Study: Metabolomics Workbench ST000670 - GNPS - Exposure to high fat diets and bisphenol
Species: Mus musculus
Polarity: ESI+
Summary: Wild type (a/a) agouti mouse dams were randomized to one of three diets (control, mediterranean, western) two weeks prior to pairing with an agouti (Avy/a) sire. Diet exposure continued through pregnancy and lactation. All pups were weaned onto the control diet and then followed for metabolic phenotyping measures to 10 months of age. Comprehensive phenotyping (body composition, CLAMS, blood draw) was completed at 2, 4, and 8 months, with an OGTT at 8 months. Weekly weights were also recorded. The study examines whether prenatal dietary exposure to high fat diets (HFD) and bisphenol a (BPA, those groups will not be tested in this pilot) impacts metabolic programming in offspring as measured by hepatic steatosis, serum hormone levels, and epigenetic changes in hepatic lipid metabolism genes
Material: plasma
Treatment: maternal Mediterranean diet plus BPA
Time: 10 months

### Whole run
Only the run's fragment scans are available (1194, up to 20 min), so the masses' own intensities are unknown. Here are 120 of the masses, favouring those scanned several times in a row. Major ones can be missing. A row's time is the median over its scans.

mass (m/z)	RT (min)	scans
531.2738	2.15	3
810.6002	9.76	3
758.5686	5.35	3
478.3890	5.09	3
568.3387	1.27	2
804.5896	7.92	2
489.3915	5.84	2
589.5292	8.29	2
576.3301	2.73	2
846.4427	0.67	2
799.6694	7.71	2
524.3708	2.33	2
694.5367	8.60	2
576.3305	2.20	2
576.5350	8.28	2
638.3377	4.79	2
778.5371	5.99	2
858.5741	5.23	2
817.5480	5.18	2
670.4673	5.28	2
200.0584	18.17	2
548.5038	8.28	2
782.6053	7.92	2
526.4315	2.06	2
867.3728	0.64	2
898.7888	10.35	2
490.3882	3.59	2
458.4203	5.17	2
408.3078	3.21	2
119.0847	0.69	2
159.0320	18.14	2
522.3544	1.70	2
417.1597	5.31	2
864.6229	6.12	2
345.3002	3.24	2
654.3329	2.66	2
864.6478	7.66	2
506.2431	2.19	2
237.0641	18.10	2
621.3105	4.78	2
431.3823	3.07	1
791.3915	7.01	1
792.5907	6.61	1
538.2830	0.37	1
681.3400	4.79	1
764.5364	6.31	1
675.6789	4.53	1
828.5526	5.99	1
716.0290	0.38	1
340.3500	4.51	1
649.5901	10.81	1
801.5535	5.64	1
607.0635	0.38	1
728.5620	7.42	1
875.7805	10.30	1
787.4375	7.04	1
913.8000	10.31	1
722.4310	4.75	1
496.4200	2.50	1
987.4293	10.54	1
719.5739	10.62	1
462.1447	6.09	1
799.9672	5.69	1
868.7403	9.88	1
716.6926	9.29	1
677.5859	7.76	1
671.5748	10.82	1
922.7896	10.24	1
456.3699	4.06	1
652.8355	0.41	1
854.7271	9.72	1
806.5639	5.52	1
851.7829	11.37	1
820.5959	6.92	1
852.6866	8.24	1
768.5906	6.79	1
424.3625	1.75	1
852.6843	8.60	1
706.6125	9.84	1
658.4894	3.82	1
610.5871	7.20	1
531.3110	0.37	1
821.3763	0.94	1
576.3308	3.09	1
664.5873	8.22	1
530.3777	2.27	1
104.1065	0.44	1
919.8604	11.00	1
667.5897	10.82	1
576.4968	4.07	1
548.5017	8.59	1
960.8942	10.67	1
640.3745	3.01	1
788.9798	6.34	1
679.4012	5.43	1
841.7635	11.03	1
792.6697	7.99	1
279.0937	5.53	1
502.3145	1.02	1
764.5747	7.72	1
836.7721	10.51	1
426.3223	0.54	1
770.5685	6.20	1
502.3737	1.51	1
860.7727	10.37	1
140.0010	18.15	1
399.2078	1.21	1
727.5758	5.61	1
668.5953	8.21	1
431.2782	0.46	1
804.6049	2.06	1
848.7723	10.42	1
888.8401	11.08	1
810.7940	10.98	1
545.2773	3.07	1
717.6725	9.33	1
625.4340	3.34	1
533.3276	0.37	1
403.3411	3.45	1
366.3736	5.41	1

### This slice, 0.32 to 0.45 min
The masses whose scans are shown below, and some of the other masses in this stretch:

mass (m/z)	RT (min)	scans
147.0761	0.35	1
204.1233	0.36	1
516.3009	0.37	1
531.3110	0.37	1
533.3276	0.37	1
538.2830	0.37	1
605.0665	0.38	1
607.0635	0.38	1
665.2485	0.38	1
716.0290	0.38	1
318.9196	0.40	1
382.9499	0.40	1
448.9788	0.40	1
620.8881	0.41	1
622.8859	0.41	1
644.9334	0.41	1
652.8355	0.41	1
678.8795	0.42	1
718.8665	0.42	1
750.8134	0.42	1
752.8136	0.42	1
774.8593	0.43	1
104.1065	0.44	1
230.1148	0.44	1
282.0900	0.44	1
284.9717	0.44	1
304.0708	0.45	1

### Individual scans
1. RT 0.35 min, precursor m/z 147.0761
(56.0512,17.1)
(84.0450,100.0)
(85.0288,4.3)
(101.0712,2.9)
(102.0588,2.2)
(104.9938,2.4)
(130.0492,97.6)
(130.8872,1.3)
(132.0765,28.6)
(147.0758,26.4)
[M+H]+ of C5H10N2O3, probably Glutamine, NC(=O)CCC(N)C(=O)O. Confidence 0.89. Likely class: Carboxylic acids and derivatives.
Peak assignments: 147.0758: C5H11N2O3+ precursor; 130.0492: C5H8NO3+; 85.0288: C4H5O2+; 84.0450: C4H6NO+
Possible structures for C5H10N2O3 [M+H]+ (probability): 0.89 Glutamine, NC(=O)CCC(N)C(=O)O; 0.11 other

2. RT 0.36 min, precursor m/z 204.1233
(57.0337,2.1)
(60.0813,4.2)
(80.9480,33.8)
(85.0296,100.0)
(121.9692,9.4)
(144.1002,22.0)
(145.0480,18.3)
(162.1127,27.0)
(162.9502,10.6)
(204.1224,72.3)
The ion is C9H18NO4+.

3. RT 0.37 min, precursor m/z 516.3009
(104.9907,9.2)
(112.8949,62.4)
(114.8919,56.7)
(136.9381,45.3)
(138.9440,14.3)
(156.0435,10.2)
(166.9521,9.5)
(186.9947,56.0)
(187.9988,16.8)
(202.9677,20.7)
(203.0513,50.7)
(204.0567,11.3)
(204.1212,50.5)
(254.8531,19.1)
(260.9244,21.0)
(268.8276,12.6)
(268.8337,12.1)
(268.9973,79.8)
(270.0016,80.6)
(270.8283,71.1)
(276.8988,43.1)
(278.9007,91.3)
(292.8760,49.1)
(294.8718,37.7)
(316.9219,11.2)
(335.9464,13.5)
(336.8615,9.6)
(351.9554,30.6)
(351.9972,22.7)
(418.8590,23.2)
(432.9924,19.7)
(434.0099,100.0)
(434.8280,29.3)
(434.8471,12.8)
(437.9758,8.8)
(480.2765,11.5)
The ion is C26H46NO7S+. Another ion of the same compound would help confirm this. Some main peaks are unassigned, so the spectrum may be mixed.

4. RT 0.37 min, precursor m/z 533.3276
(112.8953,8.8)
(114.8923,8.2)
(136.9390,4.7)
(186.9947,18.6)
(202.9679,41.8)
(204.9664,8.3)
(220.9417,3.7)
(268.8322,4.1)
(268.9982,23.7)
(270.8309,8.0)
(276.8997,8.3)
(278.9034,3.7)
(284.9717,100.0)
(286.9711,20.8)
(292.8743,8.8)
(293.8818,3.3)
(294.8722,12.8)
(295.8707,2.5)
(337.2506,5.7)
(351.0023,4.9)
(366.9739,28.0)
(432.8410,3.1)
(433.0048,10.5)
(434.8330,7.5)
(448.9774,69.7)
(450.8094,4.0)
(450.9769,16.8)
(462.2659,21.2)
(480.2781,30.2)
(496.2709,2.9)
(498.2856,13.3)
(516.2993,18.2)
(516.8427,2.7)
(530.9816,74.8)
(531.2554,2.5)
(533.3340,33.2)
The ion is C26H49N2O7S+.

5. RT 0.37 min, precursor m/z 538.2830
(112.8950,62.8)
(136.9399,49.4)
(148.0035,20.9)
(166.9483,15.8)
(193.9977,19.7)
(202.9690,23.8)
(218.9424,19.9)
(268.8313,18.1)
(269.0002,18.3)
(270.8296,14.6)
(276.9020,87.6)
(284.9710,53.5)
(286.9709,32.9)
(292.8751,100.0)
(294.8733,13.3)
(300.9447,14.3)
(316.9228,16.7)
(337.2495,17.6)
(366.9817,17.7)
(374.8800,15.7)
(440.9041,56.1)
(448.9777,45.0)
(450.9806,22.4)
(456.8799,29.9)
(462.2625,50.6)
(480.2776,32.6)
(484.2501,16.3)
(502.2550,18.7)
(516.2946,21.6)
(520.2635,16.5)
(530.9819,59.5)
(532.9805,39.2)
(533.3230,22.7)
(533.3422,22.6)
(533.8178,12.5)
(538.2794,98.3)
The ion is C26H45NNaO7S+. Another ion of the same compound would help confirm this. Some main peaks are unassigned, so the spectrum may be mixed.

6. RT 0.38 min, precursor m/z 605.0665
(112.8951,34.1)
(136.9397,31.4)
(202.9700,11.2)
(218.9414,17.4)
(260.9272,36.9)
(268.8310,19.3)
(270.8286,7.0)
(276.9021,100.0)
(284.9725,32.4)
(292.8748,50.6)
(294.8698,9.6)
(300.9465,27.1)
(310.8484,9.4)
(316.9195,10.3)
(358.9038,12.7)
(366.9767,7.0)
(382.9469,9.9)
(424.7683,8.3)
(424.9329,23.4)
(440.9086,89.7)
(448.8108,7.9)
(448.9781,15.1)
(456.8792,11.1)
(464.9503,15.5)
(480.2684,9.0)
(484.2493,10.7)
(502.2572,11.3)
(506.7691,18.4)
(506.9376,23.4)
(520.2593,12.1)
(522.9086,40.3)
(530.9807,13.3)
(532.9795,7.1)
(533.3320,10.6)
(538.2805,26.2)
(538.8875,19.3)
Reads as inorganic or metal-containing ion. Confidence 0.80.

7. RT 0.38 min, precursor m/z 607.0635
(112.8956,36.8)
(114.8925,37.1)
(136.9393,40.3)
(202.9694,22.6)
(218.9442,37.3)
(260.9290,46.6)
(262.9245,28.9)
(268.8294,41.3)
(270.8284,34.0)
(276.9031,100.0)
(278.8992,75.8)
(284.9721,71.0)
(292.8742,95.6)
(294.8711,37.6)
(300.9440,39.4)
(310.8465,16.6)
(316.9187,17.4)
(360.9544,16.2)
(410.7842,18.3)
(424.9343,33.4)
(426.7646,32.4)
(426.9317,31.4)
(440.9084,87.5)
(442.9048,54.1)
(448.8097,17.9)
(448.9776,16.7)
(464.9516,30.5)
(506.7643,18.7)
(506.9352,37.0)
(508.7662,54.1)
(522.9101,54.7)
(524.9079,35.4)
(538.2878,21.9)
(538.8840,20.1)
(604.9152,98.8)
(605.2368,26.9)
Reads as inorganic or metal-containing ion. Confidence 0.80.

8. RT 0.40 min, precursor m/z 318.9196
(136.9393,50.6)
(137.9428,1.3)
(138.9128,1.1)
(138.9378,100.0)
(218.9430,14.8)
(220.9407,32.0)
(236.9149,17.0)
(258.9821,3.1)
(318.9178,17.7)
Reads as inorganic or metal-containing ion. Confidence 0.80.

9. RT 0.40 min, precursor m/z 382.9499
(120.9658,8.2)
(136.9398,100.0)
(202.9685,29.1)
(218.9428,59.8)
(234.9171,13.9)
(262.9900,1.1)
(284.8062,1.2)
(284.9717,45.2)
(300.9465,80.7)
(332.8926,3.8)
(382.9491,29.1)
Reads as inorganic or metal-containing ion. Confidence 0.80.

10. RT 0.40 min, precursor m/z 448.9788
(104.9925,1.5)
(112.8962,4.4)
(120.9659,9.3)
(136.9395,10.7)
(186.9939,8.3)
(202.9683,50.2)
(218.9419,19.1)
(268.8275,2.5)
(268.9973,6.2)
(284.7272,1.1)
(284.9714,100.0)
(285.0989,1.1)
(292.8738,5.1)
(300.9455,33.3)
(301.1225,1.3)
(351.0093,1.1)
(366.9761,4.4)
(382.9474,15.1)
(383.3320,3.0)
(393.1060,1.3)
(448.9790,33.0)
Reads as inorganic or metal-containing ion. Confidence 0.80.

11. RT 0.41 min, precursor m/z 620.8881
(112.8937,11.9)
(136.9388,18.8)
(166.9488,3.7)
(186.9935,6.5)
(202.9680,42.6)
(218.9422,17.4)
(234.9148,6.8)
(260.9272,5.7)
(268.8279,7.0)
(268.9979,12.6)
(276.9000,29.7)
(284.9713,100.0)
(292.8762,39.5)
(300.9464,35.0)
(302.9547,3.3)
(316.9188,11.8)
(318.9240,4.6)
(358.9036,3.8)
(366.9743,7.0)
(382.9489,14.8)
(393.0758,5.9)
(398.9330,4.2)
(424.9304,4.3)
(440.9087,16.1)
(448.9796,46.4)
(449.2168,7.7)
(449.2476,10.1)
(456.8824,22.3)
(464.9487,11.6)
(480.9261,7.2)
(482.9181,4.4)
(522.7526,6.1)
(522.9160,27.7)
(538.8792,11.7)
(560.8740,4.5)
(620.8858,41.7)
Reads as inorganic or metal-containing ion. Confidence 0.80.

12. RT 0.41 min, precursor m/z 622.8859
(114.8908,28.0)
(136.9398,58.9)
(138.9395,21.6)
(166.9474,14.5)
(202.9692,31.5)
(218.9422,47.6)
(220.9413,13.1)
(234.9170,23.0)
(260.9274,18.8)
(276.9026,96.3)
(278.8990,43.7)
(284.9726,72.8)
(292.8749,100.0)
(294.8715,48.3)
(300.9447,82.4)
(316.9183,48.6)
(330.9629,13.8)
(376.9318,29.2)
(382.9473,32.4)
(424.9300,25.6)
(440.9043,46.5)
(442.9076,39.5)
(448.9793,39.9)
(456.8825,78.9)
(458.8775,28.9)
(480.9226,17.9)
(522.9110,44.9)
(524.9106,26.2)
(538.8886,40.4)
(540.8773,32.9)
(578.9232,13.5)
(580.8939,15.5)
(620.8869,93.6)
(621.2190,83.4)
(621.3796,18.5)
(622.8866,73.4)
Reads as inorganic or metal-containing ion. Confidence 0.80.

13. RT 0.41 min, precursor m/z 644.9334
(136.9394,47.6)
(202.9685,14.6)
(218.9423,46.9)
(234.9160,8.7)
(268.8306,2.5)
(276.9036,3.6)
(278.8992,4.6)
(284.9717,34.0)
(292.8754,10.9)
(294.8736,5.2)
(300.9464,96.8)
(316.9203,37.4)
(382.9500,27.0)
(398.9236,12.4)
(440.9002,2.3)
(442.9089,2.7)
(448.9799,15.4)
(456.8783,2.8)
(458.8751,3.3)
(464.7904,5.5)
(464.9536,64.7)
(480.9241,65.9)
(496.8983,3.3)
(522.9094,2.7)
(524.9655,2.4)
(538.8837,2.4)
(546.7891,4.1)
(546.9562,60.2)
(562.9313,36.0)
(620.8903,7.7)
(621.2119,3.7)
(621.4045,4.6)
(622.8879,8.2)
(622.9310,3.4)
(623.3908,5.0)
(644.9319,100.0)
Reads as inorganic or metal-containing ion. Confidence 0.80.

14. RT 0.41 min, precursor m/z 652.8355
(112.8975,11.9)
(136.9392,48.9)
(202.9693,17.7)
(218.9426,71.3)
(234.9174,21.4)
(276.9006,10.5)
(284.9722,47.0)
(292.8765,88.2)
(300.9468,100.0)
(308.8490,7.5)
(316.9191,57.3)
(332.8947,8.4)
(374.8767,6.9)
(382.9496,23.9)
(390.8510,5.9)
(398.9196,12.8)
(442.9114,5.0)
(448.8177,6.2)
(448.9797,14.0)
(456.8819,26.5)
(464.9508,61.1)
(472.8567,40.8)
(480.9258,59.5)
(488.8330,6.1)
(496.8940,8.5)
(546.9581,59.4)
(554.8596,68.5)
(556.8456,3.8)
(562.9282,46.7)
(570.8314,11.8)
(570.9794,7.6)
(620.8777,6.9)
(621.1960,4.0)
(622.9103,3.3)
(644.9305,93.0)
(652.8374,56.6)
Reads as inorganic or metal-containing ion. Confidence 0.80.

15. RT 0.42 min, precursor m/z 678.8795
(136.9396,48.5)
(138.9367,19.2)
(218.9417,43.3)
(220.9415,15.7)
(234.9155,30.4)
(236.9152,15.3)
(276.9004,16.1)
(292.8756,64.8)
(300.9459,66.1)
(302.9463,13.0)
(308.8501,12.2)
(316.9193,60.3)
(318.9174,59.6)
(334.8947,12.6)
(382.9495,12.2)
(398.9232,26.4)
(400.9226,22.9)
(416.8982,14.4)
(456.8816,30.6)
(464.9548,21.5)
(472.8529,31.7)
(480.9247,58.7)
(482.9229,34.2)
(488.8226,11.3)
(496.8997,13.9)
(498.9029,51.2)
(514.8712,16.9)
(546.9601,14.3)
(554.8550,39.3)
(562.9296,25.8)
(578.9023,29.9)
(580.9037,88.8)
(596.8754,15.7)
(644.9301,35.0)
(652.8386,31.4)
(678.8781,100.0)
Reads as inorganic or metal-containing ion. Confidence 0.80.

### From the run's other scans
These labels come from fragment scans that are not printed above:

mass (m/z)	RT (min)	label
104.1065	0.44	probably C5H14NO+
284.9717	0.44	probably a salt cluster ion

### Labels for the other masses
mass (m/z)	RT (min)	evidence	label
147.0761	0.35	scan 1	likely Glutamine, C5H10N2O3 [M+H]+
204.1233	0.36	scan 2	probably C9H18NO4+
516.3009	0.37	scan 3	probably C26H46NO7S+ (the spectrum may be mixed)
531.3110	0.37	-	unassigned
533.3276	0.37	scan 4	probably C26H49N2O7S+
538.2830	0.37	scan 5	probably C26H45NNaO7S+ (the spectrum may be mixed)
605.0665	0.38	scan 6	probably an inorganic or metal-containing ion
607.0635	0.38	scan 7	probably an inorganic or metal-containing ion
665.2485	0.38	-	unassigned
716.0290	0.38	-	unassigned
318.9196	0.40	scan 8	probably an inorganic or metal-containing ion
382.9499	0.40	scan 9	probably an inorganic or metal-containing ion
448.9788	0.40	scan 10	probably an inorganic or metal-containing ion
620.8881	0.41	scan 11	probably an inorganic or metal-containing ion
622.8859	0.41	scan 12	probably an inorganic or metal-containing ion
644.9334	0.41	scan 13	probably an inorganic or metal-containing ion
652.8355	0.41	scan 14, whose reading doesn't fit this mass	unassigned
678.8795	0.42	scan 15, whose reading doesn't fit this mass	unassigned
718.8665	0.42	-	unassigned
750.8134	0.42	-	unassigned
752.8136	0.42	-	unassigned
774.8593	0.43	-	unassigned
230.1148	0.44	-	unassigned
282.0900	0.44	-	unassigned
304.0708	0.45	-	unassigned